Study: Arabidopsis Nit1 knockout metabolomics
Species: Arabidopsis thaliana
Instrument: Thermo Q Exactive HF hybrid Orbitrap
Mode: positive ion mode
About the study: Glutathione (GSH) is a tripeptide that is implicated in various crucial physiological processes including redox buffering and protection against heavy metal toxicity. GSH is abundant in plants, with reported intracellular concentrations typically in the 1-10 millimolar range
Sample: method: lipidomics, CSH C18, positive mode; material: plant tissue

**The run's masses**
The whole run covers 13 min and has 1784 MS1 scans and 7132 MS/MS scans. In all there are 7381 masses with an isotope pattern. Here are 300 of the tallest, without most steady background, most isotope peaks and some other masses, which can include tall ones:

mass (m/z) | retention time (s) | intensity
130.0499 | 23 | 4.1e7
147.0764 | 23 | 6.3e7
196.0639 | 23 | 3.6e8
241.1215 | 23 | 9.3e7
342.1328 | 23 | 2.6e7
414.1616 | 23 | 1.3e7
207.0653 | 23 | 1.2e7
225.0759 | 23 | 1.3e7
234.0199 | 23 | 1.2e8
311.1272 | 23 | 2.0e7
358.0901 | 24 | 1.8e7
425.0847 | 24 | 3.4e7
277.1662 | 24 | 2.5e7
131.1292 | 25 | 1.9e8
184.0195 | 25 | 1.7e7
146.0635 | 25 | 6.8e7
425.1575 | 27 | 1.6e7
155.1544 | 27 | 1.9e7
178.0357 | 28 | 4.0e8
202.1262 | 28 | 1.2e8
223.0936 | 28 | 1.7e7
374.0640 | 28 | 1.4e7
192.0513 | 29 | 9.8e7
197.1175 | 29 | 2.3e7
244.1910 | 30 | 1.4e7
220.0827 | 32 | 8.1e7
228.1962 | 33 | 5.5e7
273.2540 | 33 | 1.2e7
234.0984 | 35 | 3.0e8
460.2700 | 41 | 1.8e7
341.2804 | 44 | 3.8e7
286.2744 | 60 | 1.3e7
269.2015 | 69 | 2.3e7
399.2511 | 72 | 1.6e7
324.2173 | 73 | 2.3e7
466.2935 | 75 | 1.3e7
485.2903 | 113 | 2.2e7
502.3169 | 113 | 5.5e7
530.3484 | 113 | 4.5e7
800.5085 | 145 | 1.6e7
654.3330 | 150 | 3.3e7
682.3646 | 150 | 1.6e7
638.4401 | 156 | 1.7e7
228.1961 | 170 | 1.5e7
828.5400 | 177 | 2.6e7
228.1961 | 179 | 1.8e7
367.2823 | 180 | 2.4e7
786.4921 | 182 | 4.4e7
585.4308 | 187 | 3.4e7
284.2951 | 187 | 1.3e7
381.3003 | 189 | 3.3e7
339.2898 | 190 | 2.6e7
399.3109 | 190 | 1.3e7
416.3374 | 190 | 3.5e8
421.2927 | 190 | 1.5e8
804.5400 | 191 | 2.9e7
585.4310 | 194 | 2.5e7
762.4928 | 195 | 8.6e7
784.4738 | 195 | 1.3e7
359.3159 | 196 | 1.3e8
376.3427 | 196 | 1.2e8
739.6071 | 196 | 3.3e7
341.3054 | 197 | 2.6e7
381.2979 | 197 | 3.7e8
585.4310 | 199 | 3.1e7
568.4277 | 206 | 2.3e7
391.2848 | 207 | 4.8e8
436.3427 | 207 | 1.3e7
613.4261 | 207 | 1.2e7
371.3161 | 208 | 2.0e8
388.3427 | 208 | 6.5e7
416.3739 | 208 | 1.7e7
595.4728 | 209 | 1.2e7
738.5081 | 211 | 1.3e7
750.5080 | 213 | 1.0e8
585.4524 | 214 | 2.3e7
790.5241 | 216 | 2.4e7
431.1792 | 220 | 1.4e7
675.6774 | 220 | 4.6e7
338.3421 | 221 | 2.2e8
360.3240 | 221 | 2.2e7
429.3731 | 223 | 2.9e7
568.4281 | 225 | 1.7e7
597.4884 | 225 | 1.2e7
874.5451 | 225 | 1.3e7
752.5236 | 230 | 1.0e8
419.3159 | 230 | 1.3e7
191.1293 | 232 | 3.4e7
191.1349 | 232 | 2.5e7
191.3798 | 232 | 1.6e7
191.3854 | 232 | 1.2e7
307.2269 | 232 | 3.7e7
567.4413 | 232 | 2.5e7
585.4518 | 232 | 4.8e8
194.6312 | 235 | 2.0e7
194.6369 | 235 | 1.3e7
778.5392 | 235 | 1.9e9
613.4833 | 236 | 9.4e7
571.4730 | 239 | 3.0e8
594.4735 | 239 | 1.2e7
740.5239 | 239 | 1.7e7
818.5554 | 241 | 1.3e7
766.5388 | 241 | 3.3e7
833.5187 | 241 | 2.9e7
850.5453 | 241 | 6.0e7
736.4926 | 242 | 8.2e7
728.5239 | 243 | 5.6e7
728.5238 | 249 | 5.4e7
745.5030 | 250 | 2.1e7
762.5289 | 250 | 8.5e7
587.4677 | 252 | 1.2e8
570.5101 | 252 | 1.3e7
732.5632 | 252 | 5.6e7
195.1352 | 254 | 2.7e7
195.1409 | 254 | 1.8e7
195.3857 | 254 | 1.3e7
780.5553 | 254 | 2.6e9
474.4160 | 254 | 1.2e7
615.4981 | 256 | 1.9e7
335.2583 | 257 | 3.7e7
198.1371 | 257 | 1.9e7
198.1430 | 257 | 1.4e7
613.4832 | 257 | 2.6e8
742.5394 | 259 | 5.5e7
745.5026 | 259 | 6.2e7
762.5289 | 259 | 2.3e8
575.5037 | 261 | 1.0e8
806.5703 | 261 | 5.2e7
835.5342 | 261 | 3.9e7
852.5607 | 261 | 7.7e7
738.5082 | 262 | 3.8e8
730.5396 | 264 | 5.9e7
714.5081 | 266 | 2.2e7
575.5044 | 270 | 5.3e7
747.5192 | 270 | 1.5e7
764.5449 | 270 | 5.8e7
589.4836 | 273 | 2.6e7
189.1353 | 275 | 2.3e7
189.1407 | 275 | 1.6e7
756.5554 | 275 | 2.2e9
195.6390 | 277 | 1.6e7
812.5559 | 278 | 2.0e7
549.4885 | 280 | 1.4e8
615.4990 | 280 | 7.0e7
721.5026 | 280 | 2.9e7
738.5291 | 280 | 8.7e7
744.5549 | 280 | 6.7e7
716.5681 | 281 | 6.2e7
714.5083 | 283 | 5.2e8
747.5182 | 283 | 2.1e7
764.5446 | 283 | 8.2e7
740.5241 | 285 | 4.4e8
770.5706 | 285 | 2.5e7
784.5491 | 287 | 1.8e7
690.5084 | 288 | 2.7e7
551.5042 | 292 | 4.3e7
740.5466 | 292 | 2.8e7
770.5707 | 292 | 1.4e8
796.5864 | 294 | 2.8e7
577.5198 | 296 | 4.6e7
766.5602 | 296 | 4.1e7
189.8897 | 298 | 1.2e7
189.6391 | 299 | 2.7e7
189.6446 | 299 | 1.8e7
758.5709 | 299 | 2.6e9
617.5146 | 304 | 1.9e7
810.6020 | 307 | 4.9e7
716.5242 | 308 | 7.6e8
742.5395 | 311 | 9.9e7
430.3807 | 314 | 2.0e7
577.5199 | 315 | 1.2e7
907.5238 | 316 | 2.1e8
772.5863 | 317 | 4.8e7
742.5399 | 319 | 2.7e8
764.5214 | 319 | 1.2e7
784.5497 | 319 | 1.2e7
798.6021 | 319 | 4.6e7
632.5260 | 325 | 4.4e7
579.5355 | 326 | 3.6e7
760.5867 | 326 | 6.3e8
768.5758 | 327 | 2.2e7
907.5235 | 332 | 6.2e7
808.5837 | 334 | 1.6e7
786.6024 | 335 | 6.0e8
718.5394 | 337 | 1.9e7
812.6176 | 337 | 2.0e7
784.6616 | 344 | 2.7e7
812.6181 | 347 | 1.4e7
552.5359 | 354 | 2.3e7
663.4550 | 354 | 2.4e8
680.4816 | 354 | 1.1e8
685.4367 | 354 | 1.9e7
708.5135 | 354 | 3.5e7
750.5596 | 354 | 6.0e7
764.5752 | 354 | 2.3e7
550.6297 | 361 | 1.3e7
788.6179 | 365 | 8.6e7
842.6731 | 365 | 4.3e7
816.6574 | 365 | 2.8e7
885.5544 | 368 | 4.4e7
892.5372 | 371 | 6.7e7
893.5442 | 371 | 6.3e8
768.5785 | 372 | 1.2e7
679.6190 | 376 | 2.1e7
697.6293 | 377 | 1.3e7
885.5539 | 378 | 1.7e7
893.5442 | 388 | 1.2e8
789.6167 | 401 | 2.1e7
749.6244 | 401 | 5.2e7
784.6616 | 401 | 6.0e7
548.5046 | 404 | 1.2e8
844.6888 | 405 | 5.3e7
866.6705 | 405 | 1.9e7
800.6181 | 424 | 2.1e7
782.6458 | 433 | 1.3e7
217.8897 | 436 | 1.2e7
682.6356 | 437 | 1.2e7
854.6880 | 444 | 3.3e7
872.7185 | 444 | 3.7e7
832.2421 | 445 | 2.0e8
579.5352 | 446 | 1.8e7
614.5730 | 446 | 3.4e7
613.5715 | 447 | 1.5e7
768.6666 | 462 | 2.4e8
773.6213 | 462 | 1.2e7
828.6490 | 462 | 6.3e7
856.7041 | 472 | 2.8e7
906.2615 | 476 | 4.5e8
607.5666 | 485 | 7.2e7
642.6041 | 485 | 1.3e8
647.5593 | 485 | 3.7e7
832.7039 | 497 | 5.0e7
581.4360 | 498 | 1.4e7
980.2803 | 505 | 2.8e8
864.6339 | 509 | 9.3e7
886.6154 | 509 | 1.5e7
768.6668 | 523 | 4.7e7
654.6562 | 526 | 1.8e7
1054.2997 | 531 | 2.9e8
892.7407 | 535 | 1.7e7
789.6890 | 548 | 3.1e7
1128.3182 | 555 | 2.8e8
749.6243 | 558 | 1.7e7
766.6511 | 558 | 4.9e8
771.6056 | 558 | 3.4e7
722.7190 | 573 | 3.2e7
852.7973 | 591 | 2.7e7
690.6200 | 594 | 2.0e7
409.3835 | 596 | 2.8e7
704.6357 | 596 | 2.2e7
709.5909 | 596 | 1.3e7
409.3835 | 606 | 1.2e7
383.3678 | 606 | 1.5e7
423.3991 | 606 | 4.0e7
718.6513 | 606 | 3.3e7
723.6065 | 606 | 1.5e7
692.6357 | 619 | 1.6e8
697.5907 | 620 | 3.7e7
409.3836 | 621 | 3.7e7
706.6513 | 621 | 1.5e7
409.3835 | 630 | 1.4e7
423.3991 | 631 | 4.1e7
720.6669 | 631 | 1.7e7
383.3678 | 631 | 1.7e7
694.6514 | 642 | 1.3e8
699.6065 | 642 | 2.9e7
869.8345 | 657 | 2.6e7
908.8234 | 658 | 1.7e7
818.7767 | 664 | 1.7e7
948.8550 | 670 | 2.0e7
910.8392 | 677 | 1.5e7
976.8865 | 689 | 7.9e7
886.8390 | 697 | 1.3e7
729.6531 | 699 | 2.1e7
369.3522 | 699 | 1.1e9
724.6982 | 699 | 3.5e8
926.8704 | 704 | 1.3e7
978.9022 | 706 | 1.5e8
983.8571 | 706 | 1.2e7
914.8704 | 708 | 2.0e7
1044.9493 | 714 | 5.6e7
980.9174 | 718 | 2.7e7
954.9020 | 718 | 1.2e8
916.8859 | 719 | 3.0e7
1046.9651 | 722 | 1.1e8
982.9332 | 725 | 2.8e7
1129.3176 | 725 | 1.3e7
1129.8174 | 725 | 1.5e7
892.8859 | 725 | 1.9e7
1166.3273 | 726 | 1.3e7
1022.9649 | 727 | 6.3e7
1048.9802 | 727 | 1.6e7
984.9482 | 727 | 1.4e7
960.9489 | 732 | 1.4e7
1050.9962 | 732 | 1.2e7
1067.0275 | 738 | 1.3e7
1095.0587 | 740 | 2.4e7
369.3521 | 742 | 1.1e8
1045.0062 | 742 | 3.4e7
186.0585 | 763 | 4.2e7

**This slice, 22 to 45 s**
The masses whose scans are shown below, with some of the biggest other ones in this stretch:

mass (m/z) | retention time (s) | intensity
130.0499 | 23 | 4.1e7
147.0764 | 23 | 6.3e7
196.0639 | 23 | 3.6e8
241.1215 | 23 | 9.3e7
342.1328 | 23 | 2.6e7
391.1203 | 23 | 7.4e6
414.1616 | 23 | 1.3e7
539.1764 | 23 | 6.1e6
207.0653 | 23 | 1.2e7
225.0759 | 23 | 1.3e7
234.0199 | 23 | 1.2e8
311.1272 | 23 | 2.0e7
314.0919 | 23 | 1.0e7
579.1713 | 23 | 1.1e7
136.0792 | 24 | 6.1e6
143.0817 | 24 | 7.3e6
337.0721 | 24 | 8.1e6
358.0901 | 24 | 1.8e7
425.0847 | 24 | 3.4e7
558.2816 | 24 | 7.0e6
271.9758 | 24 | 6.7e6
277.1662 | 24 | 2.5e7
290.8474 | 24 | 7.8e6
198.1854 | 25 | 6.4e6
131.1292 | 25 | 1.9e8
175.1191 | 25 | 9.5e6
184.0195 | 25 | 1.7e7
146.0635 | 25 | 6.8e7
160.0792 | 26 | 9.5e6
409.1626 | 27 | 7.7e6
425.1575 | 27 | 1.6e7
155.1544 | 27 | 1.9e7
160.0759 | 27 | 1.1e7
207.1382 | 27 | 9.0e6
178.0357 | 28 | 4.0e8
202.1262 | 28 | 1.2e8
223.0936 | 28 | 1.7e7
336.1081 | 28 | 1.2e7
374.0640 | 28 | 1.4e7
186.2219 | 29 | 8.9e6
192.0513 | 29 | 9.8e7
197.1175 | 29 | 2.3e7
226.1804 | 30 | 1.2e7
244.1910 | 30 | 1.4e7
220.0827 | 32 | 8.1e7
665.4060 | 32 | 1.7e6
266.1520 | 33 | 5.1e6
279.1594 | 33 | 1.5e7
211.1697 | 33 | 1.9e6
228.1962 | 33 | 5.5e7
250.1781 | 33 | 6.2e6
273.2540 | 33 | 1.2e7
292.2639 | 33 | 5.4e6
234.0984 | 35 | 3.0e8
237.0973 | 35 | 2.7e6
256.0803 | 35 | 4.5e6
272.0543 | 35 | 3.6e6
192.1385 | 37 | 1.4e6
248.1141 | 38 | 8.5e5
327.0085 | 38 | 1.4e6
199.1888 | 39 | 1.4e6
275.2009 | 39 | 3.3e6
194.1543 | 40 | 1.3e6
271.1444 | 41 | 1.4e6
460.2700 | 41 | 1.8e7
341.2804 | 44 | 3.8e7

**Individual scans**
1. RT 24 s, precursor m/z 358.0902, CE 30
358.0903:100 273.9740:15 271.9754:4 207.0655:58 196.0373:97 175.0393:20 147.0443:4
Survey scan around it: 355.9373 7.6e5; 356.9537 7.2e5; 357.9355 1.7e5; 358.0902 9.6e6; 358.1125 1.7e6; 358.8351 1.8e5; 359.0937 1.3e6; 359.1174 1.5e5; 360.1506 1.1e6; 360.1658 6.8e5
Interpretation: Composition C16H17NNaO7+; not identified further. Another ion of the same compound would help confirm this. (p = 0.98).
Fragment ions: 358.0903 C16H17NNaO7+ (precursor) | 207.0655 C11H11O4+ | 196.0373 C10H7NNaO2+ | 175.0393 C10H7O3+ | 147.0443 C9H7O2+

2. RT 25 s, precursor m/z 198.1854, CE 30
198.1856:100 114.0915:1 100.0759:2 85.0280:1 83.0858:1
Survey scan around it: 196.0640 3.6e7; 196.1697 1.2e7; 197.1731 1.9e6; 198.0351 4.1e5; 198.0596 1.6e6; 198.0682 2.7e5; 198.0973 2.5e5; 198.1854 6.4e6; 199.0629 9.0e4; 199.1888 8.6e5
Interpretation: Composition C12H24NO+; not identified further. (p = 0.98).
Fragment ions: 198.1856 C12H24NO+ (precursor) | 114.0915 C6H12NO+ (C6H12 lost) | 100.0759 C5H10NO+ (C7H14 lost) | 83.0858 C6H11+

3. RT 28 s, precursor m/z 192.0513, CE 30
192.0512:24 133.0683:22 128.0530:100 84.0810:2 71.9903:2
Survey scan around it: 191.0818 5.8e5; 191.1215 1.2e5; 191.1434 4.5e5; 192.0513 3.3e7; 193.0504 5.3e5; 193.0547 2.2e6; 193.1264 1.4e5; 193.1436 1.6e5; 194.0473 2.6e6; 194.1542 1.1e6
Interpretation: Composition C7H14NOS2+; not identified further. (p = 1.00).
Fragment ions: 192.0512 C7H14NOS2+ (precursor) | 133.0683 C6H13OS+ (CHNS lost) | 128.0530 C6H10NS+ (CH4OS lost)

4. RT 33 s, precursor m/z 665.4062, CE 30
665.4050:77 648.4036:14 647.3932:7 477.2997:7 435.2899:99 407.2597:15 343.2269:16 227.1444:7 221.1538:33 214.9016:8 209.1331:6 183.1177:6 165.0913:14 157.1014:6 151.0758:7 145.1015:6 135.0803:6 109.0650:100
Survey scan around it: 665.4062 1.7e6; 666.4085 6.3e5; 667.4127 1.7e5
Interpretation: Best ion formula, uncertain: C40H57O8+. (p = 0.50).
Fragment ions: 665.4050 C40H57O8+ (precursor) | 648.4036 C40H56O7+• | 647.3932 C40H55O7+ (H2O lost) | 477.2997 C31H41O4+ | 435.2899 C29H39O3+ | 407.2597 C27H35O3+ | 343.2269 C22H31O3+ | 227.1444 C16H19O+ | 221.1538 C14H21O2+ | 209.1331 C16H17+ | 183.1177 C14H15+ | 165.0913 C10H13O2+ | 157.1014 C12H13+ | 151.0758 C9H11O2+ | 145.1015 C11H13+ | 135.0803 C9H11O+ | 109.0650 C7H9O+

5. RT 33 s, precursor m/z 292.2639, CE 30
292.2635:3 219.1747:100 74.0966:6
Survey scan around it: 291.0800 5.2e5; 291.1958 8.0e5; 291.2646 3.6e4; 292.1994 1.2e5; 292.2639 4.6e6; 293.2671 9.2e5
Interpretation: Composition C19H34NO+; not identified further. (p = 1.00). Class: Benzene and substituted derivatives.
Fragment ions: 292.2635 C19H34NO+ (precursor) | 219.1747 C15H23O+ (C4H11N lost) | 74.0966 C4H12N+

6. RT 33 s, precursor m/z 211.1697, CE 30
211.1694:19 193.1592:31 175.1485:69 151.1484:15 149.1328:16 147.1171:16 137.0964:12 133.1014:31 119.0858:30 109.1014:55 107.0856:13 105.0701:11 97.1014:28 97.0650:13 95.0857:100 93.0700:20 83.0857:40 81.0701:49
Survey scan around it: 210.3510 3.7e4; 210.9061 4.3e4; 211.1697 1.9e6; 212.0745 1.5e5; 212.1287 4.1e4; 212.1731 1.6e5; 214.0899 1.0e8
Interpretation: Composition C13H23O2+; not identified further. (p = 1.00).
Fragment ions: 211.1694 C13H23O2+ (precursor) | 193.1592 C13H21O+ (H2O lost) | 175.1485 C13H19+ (2 H2O lost) | 151.1484 C11H19+ (C2H4O2 lost) | 149.1328 C11H17+ (C2H6O2 lost) | 147.1171 C11H15+ | 137.0964 C9H13O+ (C4H10O lost) | 133.1014 C10H13+ | 109.1014 C8H13+ | 107.0856 C8H11+ | 105.0701 C8H9+ | 97.1014 C7H13+ | 97.0650 C6H9O+ | 95.0857 C7H11+ | 93.0700 C7H9+ | 83.0857 C6H11+ | 81.0701 C6H9+

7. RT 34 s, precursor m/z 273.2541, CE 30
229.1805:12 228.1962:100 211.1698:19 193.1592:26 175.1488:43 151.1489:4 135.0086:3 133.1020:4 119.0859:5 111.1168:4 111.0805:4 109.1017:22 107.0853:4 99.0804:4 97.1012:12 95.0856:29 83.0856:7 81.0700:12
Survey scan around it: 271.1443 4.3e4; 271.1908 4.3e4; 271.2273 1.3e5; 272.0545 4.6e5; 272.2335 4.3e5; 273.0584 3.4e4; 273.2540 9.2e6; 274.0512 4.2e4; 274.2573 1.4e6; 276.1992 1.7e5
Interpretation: Best ion formula, uncertain: C15H33N2O2+. Another ion of the same compound would help confirm this. (p = 0.88).
Fragment ions: 228.1962 C13H26NO2+ (C2H7N lost) | 119.0859 C9H11+ | 109.1017 C8H13+ | 97.1012 C7H13+ | 95.0856 C7H11+ | 83.0856 C6H11+ | 81.0700 C6H9+

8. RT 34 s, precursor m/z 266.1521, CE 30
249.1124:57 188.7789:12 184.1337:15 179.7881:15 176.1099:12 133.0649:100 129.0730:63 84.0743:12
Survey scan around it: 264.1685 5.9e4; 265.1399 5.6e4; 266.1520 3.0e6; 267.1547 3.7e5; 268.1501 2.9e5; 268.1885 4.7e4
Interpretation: Reads as siloxane background ion. A better scan would help confirm this. (p = 0.93)

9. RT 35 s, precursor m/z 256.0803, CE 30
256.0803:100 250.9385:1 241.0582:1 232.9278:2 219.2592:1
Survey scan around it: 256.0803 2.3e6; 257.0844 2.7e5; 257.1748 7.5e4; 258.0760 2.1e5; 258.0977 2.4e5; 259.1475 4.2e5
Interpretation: Composition C10H19NNaOS2+; not identified further. Another ion of the same compound would help confirm this.

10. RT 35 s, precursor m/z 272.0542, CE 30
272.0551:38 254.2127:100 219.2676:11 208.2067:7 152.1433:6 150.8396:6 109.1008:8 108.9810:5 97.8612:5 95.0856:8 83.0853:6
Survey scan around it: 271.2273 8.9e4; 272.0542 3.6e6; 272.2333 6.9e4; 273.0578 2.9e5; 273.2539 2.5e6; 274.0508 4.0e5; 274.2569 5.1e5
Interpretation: Appears at about the same time as scan 9, and together they fit one molecule, C10H19NOS2, as [M+Na]+ there and [M+K]+ here. The ion is then C10H19KNOS2+.

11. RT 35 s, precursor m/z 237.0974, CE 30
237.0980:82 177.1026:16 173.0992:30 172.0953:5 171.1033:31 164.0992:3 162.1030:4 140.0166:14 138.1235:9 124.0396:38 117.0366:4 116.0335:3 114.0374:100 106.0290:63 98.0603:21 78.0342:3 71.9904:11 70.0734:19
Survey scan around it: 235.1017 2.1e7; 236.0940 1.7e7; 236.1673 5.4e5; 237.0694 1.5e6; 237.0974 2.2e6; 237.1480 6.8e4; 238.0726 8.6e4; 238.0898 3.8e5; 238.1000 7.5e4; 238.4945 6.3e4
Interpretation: By mass alone: 124.0396 C6H6NO2+, 98.0603 C5H8NO+.

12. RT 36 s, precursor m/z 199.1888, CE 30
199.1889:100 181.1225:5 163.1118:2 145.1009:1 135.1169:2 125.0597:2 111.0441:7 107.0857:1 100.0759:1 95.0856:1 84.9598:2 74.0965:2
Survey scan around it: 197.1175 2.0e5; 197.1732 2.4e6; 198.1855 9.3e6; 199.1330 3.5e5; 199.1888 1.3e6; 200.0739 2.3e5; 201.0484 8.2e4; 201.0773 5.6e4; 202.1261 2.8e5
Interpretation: Best ion formula, uncertain: C12H24NO+. What was isolated is the M+1 isotope of that ion.

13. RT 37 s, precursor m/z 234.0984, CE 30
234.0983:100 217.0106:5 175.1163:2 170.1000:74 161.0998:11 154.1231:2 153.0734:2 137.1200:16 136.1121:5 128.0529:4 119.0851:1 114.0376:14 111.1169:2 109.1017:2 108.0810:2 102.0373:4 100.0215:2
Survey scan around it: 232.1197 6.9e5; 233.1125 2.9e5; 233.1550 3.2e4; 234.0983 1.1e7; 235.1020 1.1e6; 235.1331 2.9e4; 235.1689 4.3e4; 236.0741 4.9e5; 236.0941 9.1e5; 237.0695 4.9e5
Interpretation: Comes out with scan 9, and together they fit one molecule, C10H19NOS2, as [M+Na]+ there and [M+H]+ here. Formula C10H19NOS2, ion [M+H]+. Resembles 1-isothiocyanato-8-methanesulfinyloctane (CS(=O)CCCCCCCCN=C=S) but not peak for peak; possibly an isomer. Belongs to Organosulfur compounds / Sulfoxides.
Fragment ions: 234.0983 C10H20NOS2+ (precursor) | 175.1163 C9H19OS+ (CHNS lost) | 170.1000 C9H16NS+ (CH4OS lost) | 161.0998 C8H17OS+ (C2H3NS lost) | 153.0734 C9H13S+ | 136.1121 C9H14N+ | 128.0529 C6H10NS+ | 119.0851 C9H11+ | 114.0376 C5H8NS+

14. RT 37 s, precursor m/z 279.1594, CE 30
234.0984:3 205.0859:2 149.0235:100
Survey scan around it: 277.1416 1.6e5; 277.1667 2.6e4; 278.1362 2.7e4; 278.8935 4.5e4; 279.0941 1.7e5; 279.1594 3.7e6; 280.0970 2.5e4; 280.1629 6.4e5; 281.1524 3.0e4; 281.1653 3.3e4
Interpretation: [M+H]+ of C16H22O4; a weak lead is Dibutyl phthalate, CCCCOC(=O)c1ccccc1C(=O)OCCCC or something close to it. (p = 0.52). Class: Benzene and substituted derivatives.
Structure candidates for C16H22O4 [M+H]+, most likely first: Dibutyl phthalate, CCCCOC(=O)c1ccccc1C(=O)OCCCC 0.47 | other 0.53
Fragment ions: 149.0235 C8H5O3+

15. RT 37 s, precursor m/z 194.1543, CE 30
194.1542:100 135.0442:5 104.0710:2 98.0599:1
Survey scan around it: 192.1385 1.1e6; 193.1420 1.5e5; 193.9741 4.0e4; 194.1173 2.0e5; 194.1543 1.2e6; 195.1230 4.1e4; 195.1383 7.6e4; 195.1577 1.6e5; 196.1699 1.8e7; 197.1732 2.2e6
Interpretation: Composition C12H20NO+; not identified further. Another ion of the same compound would help confirm this.

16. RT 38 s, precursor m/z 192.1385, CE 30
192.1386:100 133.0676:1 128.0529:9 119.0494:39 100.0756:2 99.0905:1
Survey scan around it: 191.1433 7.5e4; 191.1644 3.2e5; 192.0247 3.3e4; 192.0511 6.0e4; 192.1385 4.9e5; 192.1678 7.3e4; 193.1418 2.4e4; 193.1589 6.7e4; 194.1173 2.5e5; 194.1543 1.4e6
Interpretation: Composition C12H18NO+; not identified further. (p = 1.00). Class: Benzene and substituted derivatives.
Fragment ions: 192.1386 C12H18NO+ (precursor) | 119.0494 C8H7O+ (C4H11N lost) | 100.0756 C5H10NO+ (C7H8 lost)

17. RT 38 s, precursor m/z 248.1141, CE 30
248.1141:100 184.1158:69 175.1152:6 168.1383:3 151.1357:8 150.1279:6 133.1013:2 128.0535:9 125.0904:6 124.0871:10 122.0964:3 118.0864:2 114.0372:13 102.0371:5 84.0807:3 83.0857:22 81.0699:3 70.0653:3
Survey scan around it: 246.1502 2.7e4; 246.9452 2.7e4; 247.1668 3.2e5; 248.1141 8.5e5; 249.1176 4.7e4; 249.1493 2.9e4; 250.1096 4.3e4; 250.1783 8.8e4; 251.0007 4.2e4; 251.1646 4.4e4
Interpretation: [M+H]+ of C11H21NOS2, probably 1-isothiocyanato-9-(methylsulfinyl)nonane, C[S+]([O-])CCCCCCCCCN=C=S. (p = 0.71). Class: Sulfoxides.
Structure candidates for C11H21NOS2 [M+H]+, most likely first: 1-isothiocyanato-9-(methylsulfinyl)nonane, C[S+]([O-])CCCCCCCCCN=C=S 0.71 | other 0.29
Fragment ions: 248.1141 C11H22NOS2+ (precursor) | 184.1158 C10H18NS+ (CH4OS lost) | 175.1152 C9H19OS+ (C2H3NS lost) | 168.1383 C10H18NO+ (CH4S2 lost) | 150.1279 C10H16N+ | 128.0535 C6H10NS+ | 122.0964 C8H12N+ | 114.0372 C5H8NS+ | 102.0371 C4H8NS+ | 83.0857 C6H11+

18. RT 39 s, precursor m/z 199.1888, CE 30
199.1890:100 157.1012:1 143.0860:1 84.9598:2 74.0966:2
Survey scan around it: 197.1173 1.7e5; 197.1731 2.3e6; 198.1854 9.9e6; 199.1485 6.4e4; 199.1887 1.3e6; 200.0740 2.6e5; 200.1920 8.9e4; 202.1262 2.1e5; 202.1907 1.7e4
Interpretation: Best ion formula, uncertain: C12H24NO+. What was isolated is the M+1 isotope of that ion.

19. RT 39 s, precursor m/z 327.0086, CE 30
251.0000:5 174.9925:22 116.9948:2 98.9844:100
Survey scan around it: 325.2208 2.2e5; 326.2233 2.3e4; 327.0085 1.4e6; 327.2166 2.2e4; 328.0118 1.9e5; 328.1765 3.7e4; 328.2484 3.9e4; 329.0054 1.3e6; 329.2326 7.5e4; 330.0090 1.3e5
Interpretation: Best ion formula, uncertain: C9H19Cl3O4P+. (p = 0.88) Class: Organic phosphoric acids and derivatives.

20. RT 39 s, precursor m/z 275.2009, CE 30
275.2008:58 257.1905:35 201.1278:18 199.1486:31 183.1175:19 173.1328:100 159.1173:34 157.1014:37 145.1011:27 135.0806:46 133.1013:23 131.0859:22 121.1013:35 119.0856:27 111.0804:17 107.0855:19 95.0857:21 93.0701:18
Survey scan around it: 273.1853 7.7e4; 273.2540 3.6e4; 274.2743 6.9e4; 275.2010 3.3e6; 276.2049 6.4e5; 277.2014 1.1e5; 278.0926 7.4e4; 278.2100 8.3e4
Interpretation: Composition C18H27O2+; not identified further. (p = 1.00). Class: Prenol lipids.
Fragment ions: 275.2008 C18H27O2+ (precursor) | 257.1905 C18H25O+ (H2O lost) | 201.1278 C14H17O+ (C4H10O lost) | 199.1486 C15H19+ (C3H8O2 lost) | 173.1328 C13H17+ | 159.1173 C12H15+ | 157.1014 C12H13+ | 145.1011 C11H13+ | 135.0806 C9H11O+ | 133.1013 C10H13+ | 131.0859 C10H11+ | 121.1013 C9H13+ | 119.0856 C9H11+ | 111.0804 C7H11O+ | 107.0855 C8H11+ | 95.0857 C7H11+ | 93.0701 C7H9+

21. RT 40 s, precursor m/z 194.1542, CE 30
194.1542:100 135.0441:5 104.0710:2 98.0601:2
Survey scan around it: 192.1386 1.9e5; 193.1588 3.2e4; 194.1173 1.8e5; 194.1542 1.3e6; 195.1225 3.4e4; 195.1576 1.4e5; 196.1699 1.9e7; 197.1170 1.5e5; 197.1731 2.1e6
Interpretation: Best ion formula, uncertain: C12H20NO+. Another ion of the same compound would help confirm this.

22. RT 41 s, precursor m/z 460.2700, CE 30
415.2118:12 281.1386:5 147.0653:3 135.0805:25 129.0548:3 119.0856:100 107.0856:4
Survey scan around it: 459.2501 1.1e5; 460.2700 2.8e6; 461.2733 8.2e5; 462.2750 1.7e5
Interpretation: Best ion formula, uncertain: C26H38NO6+. A better scan would help confirm this. (p = 0.80).
Fragment ions: 415.2118 C24H31O6+ (C2H7N lost) | 281.1386 C15H21O5+ | 135.0805 C9H11O+ | 119.0856 C9H11+

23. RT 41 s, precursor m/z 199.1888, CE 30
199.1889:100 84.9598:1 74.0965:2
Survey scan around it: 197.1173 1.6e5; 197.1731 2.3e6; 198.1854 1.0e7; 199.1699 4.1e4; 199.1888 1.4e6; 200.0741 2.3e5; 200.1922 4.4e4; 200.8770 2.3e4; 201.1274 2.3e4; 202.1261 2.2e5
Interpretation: Best ion formula, uncertain: C12H24NO+. What was isolated is the M+1 isotope of that ion. (p = 0.66)

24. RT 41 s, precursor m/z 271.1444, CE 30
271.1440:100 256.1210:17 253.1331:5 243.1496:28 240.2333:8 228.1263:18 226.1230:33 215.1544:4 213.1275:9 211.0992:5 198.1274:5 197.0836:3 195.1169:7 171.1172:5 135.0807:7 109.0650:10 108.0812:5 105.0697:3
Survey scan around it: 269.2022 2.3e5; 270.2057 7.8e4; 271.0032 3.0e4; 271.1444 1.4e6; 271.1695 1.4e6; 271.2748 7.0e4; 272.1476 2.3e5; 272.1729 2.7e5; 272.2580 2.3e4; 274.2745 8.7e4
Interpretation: Ion C16H19N2O2+, likely [M+H]+ of C16H18N2O2; structure open. (p = 0.94).
Fragment ions: 271.1440 C16H19N2O2+ (precursor) | 256.1210 C15H16N2O2+• | 253.1331 C16H17N2O+ (H2O lost) | 243.1496 C15H19N2O+ (CO lost) | 228.1263 C14H16N2O+• | 226.1230 C15H16NO+ (CH3NO lost) | 215.1544 C14H19N2+ (C2O2 lost) | 213.1275 C15H17O+ (CH2N2O lost) | 211.0992 C14H13NO+• | 198.1274 C14H16N+ (C2H3NO2 lost) | 195.1169 C15H15+ (CH4N2O2 lost) | 171.1172 C13H15+ | 135.0807 C9H11O+ | 109.0650 C7H9O+ | 108.0812 C7H10N+ | 105.0697 C8H9+

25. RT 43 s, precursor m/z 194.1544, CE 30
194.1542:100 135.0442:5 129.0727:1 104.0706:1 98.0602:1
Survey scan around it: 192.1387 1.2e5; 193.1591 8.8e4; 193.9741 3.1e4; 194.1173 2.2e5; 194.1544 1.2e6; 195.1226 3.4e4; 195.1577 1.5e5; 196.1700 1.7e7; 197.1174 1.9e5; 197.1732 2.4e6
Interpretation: Best ion formula, uncertain: C12H20NO+. Another ion of the same compound would help confirm this.

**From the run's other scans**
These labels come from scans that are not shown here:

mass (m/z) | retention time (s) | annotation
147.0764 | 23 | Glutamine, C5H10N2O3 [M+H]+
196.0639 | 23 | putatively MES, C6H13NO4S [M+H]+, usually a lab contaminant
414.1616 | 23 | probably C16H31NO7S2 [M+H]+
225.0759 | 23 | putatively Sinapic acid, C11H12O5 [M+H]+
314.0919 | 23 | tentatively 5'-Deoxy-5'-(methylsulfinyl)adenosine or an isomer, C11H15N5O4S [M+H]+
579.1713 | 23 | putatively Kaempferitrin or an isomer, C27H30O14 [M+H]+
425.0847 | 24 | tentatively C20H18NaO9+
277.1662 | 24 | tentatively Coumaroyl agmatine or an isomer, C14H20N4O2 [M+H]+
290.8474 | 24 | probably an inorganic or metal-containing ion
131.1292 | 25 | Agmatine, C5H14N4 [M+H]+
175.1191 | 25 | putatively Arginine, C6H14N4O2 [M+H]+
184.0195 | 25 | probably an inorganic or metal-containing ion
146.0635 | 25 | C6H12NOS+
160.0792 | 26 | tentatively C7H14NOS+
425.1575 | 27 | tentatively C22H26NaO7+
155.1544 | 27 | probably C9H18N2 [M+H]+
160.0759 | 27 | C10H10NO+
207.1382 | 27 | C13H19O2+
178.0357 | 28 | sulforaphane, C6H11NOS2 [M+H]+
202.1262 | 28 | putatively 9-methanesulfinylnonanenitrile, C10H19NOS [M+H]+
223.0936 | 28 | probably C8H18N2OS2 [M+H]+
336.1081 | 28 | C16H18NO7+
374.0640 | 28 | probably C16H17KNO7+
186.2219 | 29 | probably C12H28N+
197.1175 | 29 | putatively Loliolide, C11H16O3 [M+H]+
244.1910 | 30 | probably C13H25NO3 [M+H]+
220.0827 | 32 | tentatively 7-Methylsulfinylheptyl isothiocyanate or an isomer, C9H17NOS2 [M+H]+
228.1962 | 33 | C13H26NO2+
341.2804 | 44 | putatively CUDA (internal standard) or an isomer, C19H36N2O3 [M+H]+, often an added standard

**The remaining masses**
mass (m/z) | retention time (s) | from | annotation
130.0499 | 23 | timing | probably [M+H-NH3]+ of the molecule that gives 147.0764 (Glutamine)
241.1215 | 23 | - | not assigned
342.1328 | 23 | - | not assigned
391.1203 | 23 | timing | probably [2M+H]+ of the molecule that gives 196.0639 (putatively MES), usually a lab contaminant
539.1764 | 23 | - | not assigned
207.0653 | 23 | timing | probably [M+H-H2O]+ of the molecule that gives 225.0759 (putatively Sinapic acid)
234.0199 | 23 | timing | probably [M+K]+ of the molecule that gives 196.0639 (putatively MES), usually a lab contaminant
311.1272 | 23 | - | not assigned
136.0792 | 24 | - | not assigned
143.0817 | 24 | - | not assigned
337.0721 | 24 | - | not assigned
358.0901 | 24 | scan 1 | probably C16H17NNaO7+
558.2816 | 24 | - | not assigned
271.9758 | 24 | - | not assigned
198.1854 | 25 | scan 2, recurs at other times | C12H24NO+ (perhaps background, or a peak's tail)
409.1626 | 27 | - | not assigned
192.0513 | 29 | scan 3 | C7H14NOS2+
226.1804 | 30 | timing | probably [M+H-H2O]+ of the molecule that gives 244.1910 (C13H25NO3)
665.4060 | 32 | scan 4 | tentatively C40H57O8+
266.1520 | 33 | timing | probably [M+K]+ of the molecule that gives 228.1962 (C13H25NO2)
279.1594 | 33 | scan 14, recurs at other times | tentatively Dibutyl phthalate or an isomer, C16H22O4 [M+H]+, usually a lab contaminant (perhaps background, or a peak's tail)
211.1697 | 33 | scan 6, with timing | probably [M+H-NH3]+ of the molecule that gives 228.1962 (C13H25NO2)
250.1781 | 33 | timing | probably [M+Na]+ of the molecule that gives 228.1962 (C13H25NO2)
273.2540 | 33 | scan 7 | tentatively C15H33N2O2+
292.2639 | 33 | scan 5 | C19H34NO+
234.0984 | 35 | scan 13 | tentatively 1-isothiocyanato-8-methanesulfinyloctane or an isomer, C10H19NOS2 [M+H]+
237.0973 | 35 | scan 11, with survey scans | probably an isotope peak of 234.0984
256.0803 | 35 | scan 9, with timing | probably [M+Na]+ of the molecule that gives 234.0984 (tentatively 1-isothiocyanato-8-methanesulfinyloctane or an isomer)
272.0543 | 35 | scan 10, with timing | probably [M+K]+ of the molecule that gives 234.0984 (tentatively 1-isothiocyanato-8-methanesulfinyloctane or an isomer)
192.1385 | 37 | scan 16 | C12H18NO+
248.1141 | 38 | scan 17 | likely 1-isothiocyanato-9-(methylsulfinyl)nonane, C11H21NOS2 [M+H]+
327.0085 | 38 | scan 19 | tentatively C9H19Cl3O4P+
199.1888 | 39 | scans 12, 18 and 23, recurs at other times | perhaps an isotope peak of C12H24NO+ (perhaps background, or a peak's tail)
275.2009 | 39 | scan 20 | C18H27O2+
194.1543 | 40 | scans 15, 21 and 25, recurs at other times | probably C12H20NO+ (perhaps background, or a peak's tail)
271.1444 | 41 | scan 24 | probably C16H18N2O2 [M+H]+
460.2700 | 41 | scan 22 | tentatively C26H38NO6+

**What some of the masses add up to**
- At 23 s, 3 masses probably come from one molecule, putatively MES (C6H13NO4S), usually a lab contaminant: 196.0639 [M+H]+, 234.0199 [M+K]+ and 391.1203 [2M+H]+.
- At 23 s, 2 masses probably come from one molecule, Glutamine (C5H10N2O3): 147.0764 [M+H]+ and 130.0499 [M+H-NH3]+.
- At 23 s, 2 masses probably come from one molecule, putatively Sinapic acid (C11H12O5): 225.0759 [M+H]+ and 207.0653 [M+H-H2O]+.
- At 30 s, 2 masses probably come from one molecule, C13H25NO3: 244.1910 [M+H]+ and 226.1804 [M+H-H2O]+.
- At 33 s, 4 masses probably come from one molecule, C13H25NO2: 228.1962 [M+H]+, 250.1781 [M+Na]+, 266.1520 [M+K]+ and 211.1697 [M+H-NH3]+.
- At 35 s, 3 masses probably come from one molecule, tentatively 1-isothiocyanato-8-methanesulfinyloctane or an isomer (C10H19NOS2): 234.0984 [M+H]+, 256.0803 [M+Na]+ and 272.0543 [M+K]+.